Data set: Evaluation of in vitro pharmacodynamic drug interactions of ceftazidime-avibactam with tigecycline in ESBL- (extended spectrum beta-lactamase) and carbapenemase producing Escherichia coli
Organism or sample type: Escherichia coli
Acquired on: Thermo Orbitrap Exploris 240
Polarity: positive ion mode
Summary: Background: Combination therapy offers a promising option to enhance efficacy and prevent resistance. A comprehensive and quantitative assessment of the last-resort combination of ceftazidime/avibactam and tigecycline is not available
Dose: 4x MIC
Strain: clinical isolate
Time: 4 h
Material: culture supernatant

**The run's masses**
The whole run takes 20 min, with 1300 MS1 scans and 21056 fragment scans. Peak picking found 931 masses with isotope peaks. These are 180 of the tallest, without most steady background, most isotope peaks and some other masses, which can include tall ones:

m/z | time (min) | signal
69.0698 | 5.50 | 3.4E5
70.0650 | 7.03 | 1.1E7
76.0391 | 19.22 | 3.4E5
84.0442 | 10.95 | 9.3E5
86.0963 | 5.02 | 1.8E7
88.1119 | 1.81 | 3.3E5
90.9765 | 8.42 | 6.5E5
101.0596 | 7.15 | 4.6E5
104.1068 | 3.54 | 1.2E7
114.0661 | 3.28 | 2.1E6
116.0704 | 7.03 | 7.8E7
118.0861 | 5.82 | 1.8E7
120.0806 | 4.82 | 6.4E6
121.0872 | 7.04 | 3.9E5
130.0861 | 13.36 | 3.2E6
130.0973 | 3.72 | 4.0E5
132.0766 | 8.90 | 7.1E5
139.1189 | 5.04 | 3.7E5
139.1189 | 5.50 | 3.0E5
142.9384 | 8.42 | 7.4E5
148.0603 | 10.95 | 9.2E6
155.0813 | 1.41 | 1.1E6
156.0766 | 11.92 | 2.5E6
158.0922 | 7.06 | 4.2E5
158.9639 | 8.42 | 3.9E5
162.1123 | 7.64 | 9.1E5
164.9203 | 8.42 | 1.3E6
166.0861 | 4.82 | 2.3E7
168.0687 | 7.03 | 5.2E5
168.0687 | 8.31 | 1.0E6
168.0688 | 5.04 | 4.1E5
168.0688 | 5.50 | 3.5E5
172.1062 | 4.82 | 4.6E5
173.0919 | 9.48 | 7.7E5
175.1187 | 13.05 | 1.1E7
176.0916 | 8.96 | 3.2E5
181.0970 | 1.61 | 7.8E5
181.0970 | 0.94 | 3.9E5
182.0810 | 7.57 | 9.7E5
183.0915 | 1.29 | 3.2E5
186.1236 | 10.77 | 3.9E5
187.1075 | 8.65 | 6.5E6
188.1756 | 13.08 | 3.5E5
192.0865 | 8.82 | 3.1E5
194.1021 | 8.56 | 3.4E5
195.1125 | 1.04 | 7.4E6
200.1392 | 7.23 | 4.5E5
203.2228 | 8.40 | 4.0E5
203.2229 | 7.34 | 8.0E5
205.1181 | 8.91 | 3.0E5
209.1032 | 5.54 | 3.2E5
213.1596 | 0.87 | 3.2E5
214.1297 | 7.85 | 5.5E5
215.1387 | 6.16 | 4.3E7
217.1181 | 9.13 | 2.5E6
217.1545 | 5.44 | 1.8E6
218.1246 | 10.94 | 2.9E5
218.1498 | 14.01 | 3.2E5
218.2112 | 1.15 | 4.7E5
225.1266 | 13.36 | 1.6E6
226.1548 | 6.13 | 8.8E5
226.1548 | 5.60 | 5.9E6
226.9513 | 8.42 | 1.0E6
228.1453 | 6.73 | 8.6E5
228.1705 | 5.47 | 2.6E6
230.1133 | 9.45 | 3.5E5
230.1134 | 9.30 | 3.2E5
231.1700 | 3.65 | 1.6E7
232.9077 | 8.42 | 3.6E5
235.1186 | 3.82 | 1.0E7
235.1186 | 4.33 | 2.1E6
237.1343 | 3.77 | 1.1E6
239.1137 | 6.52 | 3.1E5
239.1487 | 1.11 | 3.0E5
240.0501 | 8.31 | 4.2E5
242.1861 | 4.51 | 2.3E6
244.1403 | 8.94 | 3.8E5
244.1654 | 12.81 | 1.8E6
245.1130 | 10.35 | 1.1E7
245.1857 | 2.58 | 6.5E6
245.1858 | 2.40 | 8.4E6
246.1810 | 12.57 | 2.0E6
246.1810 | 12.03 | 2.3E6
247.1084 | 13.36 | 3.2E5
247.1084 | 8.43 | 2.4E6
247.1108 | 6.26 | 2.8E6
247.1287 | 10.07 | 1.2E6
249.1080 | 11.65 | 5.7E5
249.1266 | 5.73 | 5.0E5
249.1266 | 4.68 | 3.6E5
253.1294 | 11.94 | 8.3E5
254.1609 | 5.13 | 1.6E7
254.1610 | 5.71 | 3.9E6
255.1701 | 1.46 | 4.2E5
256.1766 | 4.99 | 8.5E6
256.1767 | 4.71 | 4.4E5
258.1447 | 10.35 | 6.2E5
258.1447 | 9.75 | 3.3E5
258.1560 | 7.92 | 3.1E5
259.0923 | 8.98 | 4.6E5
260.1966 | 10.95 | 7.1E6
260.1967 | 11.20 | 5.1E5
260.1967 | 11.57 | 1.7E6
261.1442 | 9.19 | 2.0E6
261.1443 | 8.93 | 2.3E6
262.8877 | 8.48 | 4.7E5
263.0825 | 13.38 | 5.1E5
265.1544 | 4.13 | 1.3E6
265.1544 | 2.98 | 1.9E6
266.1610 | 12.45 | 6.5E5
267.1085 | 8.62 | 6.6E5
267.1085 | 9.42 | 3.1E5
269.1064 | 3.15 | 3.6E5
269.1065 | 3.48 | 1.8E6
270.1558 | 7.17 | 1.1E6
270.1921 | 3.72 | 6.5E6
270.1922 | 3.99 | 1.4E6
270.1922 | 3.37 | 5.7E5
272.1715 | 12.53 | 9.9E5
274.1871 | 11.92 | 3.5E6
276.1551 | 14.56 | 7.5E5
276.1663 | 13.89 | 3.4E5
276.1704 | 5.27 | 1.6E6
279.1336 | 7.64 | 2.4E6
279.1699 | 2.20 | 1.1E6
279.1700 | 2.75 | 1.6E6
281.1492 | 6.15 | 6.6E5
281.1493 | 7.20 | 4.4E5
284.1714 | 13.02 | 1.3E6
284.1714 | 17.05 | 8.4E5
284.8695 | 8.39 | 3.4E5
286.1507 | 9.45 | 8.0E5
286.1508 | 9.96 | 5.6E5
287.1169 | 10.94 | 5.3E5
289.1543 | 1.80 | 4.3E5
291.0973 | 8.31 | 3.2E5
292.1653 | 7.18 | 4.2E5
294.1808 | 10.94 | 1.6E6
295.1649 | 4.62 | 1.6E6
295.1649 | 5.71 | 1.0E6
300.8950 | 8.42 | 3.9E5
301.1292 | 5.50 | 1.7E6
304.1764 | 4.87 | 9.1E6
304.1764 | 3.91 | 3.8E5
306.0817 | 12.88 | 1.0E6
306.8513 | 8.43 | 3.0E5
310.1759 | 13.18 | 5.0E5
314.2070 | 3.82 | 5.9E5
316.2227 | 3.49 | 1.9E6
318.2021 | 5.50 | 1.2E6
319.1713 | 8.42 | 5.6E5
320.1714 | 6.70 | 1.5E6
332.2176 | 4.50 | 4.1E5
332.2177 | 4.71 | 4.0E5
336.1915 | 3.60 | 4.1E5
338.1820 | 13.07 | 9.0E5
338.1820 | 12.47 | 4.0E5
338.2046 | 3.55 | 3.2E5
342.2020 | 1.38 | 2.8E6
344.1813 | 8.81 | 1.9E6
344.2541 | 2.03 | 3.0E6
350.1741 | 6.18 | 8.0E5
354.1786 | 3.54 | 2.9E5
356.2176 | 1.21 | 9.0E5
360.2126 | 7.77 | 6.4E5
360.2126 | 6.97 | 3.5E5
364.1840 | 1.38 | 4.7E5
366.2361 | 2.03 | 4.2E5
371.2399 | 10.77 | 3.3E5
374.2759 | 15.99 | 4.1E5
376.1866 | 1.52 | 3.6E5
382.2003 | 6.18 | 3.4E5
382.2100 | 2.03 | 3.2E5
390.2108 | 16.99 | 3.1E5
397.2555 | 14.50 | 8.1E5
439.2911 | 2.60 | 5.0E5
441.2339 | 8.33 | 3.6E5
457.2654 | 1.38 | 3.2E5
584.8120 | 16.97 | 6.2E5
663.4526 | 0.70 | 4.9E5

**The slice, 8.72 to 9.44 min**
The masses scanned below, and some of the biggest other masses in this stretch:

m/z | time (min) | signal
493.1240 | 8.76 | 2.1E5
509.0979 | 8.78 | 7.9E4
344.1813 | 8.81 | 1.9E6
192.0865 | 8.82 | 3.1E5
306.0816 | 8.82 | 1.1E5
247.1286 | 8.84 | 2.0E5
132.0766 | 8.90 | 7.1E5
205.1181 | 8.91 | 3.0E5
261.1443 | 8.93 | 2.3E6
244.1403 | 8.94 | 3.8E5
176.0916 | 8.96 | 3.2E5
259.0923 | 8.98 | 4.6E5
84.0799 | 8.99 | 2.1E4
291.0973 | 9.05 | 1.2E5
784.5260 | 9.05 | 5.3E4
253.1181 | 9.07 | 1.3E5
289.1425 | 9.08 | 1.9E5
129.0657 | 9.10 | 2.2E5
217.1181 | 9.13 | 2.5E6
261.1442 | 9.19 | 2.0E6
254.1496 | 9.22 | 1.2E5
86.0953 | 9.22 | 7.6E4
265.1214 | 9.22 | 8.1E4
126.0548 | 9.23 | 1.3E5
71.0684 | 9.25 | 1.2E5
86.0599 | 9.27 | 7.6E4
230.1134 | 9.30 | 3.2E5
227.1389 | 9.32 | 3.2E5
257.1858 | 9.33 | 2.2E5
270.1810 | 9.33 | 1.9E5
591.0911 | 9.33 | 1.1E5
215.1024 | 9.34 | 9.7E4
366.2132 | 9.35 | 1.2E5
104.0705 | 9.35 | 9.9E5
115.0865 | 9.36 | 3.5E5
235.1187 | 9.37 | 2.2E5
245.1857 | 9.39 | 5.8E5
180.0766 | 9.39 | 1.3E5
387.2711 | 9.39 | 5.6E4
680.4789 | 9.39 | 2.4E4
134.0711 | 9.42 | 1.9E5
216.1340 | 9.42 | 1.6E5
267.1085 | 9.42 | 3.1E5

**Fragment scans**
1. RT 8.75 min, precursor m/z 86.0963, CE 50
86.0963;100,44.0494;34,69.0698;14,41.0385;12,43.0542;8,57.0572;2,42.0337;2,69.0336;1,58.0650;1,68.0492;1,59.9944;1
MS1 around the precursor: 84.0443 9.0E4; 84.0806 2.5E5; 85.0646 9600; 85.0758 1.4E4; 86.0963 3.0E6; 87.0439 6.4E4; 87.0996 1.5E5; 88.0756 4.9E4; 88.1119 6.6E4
Composition C5H12N+; not identified further. Estimated probability 1.00.
Assigned peaks:
  41.0385 C3H5+ (loss of C2H7N)
  42.0337 C2H4N+ (loss of C3H8)
  43.0542 C3H7+ (loss of C2H5N)
  44.0494 C2H6N+ (loss of C3H6)
  69.0698 C5H9+ (loss of NH3)
  86.0963 precursor

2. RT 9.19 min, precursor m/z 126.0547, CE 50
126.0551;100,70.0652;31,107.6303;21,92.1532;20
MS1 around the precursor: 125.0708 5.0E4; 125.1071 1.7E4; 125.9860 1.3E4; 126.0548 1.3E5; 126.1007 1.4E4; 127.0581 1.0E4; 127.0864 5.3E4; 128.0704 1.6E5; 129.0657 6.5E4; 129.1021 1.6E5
Composition C6H8NO2+; not identified further. This scan alone may not settle the call.

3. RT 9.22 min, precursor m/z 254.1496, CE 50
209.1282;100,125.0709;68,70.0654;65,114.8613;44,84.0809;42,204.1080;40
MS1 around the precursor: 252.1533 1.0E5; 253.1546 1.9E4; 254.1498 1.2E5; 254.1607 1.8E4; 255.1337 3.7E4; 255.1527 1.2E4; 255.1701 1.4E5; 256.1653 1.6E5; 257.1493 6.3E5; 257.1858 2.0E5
Best ion formula, uncertain: C12H20N3O3+. Estimated probability 0.54.
Assigned peaks:
  70.0654 C4H8N+ (loss of C8H12N2O3)
  84.0809 C5H10N+ (loss of C7H10N2O3)
  125.0709 C6H9N2O+ (loss of C6H11NO2)
  209.1282 C11H17N2O2+ (loss of CH3NO)

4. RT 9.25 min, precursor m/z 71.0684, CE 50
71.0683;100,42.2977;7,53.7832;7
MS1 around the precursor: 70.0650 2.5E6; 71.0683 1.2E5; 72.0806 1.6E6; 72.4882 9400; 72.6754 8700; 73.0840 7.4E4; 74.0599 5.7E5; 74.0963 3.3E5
Composition C4H8N+; not identified further. The selected precursor is its M+1 isotope peak.

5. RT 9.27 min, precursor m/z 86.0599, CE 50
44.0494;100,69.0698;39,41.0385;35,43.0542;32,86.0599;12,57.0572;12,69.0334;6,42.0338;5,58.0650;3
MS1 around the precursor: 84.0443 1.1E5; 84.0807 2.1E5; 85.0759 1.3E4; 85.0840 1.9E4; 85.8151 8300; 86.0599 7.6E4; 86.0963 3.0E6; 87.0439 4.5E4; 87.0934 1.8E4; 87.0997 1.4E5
Likely formula C4H7NO ([M+H]+, ion C4H8NO+). Estimated probability 0.90. The spectrum may be mixed.
Assigned peaks:
  41.0385 C3H5+ (loss of CH3NO)
  42.0338 C2H4N+ (loss of C2H4O)
  43.0542 C3H7+ (loss of HNCO)
  44.0494 C2H6N+ (loss of C2H2O)
  69.0334 C4H5O+ (loss of NH3)
  86.0599 precursor
Chance of each structure for C4H7NO [M+H]+:
  pyrrolidin-3-one, O=C1CCNC1 0.10
  2-methylazetidin-3-one, CC1NCC1=O 0.03
  something else 0.87

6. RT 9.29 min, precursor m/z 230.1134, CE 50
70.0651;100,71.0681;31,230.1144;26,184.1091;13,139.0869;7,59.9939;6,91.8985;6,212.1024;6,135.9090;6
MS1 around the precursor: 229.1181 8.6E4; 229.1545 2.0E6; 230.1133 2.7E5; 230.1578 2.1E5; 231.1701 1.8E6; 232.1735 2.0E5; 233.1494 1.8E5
Likely formula C9H15N3O4 ([M+H]+, ion C9H16N3O4+). This scan alone may not settle the call. Estimated probability 0.77.
Assigned peaks:
  70.0651 C4H8N+ (loss of C5H8N2O4)
  139.0869 C7H11N2O+ (loss of C2H5NO3)
  212.1024 C9H14N3O3+ (loss of H2O)
  230.1144 precursor

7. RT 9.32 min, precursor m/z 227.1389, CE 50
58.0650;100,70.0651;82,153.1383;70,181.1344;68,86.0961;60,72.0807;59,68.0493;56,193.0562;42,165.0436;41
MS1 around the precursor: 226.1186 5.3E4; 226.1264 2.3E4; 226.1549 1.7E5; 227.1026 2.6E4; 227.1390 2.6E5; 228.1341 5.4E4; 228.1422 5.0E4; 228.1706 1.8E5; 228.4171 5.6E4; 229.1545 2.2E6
Likely formula C11H18N2O3 ([M+H]+, ion C11H19N2O3+). Estimated probability 0.95. Likely class: Carboxylic acids and derivatives.
Assigned peaks:
  58.0650 C3H8N+ (loss of C8H11NO3)
  68.0493 C4H6N+ (loss of C7H13NO3)
  70.0651 C4H8N+ (loss of C7H11NO3)
  72.0807 C4H10N+ (loss of C7H9NO3)
  86.0961 C5H12N+ (loss of C6H7NO3)
  153.1383 C9H17N2+ (loss of C2H2O3)
  181.1344 C10H17N2O+ (loss of CH2O2)
Chance of each structure for C11H18N2O3 [M+H]+:
  cyclo(L-Leu-L-4-Hyp), CC(C)CC1NC(=O)C2CC(O)CN2C1=O 0.12
  CC(C)CC1NC(=O)C2C(O)CCN2C1=O 0.10
  CCC(C)C1NC(=O)C2C(O)CCN2C1=O 0.07
  CCC(C)C1NC(=O)C2CCC(O)N2C1=O 0.04
  Staphyloamide A, CCC(C)C1NC(=O)C2(O)CCCN2C1=O 0.04
  something else 0.63

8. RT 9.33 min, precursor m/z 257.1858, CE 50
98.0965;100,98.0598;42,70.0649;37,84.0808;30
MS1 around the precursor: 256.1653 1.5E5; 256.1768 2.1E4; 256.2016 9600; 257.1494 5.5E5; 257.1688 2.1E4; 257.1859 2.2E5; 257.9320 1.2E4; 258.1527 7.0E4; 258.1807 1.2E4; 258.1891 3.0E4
Composition C13H25N2O3+; not identified further. Estimated probability 0.97.
Assigned peaks:
  70.0649 C4H8N+ (loss of C9H17NO3)
  84.0808 C5H10N+ (loss of C8H15NO3)
  98.0598 C5H8NO+ (loss of C8H17NO2)
  98.0965 C6H12N+ (loss of C7H13NO3)

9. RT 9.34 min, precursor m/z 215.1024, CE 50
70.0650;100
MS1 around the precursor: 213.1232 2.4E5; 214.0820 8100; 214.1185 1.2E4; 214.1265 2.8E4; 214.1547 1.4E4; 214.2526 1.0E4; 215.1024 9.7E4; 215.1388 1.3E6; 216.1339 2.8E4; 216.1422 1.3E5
Likely formula C9H14N2O4 ([M+H]+, ion C9H15N2O4+). Estimated probability 0.88. Likely class: Carboxylic acids and derivatives. The spectrum may be mixed.
Assigned peaks:
  70.0650 C4H8N+ (loss of C5H7NO4)

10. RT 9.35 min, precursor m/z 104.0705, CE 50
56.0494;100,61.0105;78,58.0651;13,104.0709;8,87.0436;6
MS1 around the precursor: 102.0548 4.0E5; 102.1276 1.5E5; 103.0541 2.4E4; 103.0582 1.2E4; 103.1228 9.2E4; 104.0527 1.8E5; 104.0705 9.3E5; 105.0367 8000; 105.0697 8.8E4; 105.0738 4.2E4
Likely formula C4H9NO2 ([M+H]+, ion C4H10NO2+). Estimated probability 0.86.
Assigned peaks:
  56.0494 C3H6N+ (loss of CH4O2)
  58.0651 C3H8N+ (loss of CH2O2)
  87.0436 C4H7O2+ (loss of NH3)
  104.0709 precursor
Chance of each structure for C4H9NO2 [M+H]+:
  (3-aminooxetan-3-yl)methanol, NC1(CO)COC1 0.11
  something else 0.89

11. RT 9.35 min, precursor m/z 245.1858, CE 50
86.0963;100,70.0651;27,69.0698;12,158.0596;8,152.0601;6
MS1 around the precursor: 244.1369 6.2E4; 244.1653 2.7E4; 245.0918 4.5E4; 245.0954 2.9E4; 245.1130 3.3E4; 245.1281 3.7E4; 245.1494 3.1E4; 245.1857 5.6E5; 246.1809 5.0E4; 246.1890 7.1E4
[M+H]+ of C12H24N2O3; a weak lead is H-Leu-Ile-OH, CCC(C)C(NC(=O)C(N)CC(C)C)C(=O)O or something close to it. Estimated probability 0.57. Likely class: Carboxylic acids and derivatives.
Assigned peaks:
  69.0698 C5H9+ (loss of C7H16N2O3)
  70.0651 C4H8N+ (loss of C8H17NO3)
  86.0963 C5H12N+ (loss of C7H13NO3)

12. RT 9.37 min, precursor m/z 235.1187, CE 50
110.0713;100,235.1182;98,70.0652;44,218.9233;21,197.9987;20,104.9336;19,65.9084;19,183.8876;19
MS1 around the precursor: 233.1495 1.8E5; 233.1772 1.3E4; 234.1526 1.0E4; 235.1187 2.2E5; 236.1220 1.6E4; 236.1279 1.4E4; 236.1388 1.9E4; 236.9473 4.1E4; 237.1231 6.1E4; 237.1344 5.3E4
Tentatively Cyclo(his-pro), O=C1C(Cc2cnc[nH]2)N=C(O)C2CCCN12 (C11H14N4O2, [M+H]+). Estimated probability 0.59. Likely class: Carboxylic acids and derivatives.
Assigned peaks:
  70.0652 C4H8N+ (loss of C7H7N3O2)
  110.0713 C5H8N3+ (loss of C6H7NO2)
  235.1182 precursor
Chance of each structure for C11H14N4O2 [M+H]+:
  Cyclo(his-pro), O=C1C(Cc2cnc[nH]2)N=C(O)C2CCCN12 0.59
  something else 0.41

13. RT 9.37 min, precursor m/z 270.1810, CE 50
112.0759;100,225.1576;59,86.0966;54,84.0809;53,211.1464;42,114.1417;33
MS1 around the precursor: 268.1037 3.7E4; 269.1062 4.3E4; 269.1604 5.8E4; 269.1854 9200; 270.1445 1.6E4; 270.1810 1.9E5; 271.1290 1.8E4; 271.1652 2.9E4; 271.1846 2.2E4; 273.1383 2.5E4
Best ion formula, uncertain: C13H24N3O3+. Estimated probability 0.58.
Assigned peaks:
  84.0809 C5H10N+ (loss of C8H14N2O3)
  86.0966 C5H12N+ (loss of C8H12N2O3)
  112.0759 C6H10NO+ (loss of C7H14N2O2)

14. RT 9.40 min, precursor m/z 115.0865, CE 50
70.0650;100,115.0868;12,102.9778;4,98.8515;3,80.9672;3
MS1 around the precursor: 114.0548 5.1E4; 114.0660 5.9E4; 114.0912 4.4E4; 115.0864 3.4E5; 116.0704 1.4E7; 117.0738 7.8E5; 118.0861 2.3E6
Likely formula C5H10N2O ([M+H]+, ion C5H11N2O+). Estimated probability 0.73. Likely class: Carboxylic acids and derivatives.
Assigned peaks:
  70.0650 C4H8N+ (loss of CH3NO)
  115.0868 precursor
Chance of each structure for C5H10N2O [M+H]+:
  prolinamide, NC(=O)C1CCCN1 0.25
  3-aminopiperidin-2-one, NC1CCCNC1=O 0.04
  something else 0.71

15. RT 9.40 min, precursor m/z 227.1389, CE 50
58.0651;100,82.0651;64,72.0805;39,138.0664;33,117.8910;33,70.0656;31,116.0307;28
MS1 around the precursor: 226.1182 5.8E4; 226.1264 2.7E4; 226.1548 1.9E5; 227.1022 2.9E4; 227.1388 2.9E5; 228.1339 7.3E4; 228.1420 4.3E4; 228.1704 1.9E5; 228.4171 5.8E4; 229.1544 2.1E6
Best ion formula, uncertain: C11H19N2O3+. Estimated probability 0.59.
Assigned peaks:
  58.0651 C3H8N+ (loss of C8H11NO3)
  70.0656 C4H8N+ (loss of C7H11NO3)
  72.0805 C4H10N+ (loss of C7H9NO3)
  82.0651 C5H8N+ (loss of C6H11NO3)

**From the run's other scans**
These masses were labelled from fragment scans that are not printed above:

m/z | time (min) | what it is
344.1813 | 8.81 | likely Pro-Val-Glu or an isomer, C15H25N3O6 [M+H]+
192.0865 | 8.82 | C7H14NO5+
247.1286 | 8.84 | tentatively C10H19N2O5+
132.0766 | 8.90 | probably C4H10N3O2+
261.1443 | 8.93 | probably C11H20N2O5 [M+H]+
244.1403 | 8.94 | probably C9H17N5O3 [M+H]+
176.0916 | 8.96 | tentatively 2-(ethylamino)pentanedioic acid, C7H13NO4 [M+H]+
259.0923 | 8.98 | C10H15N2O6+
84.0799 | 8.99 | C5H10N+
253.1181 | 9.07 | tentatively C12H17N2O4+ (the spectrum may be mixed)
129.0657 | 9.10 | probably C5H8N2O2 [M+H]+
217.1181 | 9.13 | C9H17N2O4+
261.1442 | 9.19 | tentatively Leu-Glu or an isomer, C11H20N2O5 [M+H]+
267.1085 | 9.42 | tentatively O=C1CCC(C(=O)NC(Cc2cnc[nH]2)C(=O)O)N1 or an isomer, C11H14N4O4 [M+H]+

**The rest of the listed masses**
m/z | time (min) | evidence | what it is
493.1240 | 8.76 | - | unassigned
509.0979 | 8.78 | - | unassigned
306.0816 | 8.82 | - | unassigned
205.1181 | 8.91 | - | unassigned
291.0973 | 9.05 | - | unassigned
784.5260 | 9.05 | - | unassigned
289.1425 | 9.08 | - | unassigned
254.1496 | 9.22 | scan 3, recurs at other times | tentatively C12H20N3O3+ (perhaps background, or a peak's tail)
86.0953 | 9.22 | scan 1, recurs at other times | C5H12N+ (perhaps background, or a peak's tail)
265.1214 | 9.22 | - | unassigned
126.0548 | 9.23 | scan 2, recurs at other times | probably C6H8NO2+ (perhaps background, or a peak's tail)
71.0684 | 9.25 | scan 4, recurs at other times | perhaps an isotope peak of C4H8N+ (perhaps background, or a peak's tail)
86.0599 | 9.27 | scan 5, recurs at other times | probably C4H7NO [M+H]+ (the spectrum may be mixed) (perhaps background, or a peak's tail)
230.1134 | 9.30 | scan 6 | probably C9H15N3O4 [M+H]+
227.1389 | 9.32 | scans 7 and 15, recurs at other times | probably C11H18N2O3 [M+H]+ (perhaps background, or a peak's tail)
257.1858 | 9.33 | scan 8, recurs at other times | C13H25N2O3+ (perhaps background, or a peak's tail)
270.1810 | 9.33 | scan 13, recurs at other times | tentatively C13H24N3O3+ (perhaps background, or a peak's tail)
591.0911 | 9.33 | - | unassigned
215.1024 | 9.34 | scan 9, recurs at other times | probably C9H14N2O4 [M+H]+ (the spectrum may be mixed) (perhaps background, or a peak's tail)
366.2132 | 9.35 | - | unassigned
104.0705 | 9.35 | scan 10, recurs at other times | probably C4H9NO2 [M+H]+ (perhaps background, or a peak's tail)
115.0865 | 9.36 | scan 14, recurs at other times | probably C5H10N2O [M+H]+ (perhaps background, or a peak's tail)
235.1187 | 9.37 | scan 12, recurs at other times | tentatively Cyclo(his-pro), C11H14N4O2 [M+H]+ (perhaps background, or a peak's tail)
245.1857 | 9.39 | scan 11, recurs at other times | tentatively H-Leu-Ile-OH or an isomer, C12H24N2O3 [M+H]+ (perhaps background, or a peak's tail)
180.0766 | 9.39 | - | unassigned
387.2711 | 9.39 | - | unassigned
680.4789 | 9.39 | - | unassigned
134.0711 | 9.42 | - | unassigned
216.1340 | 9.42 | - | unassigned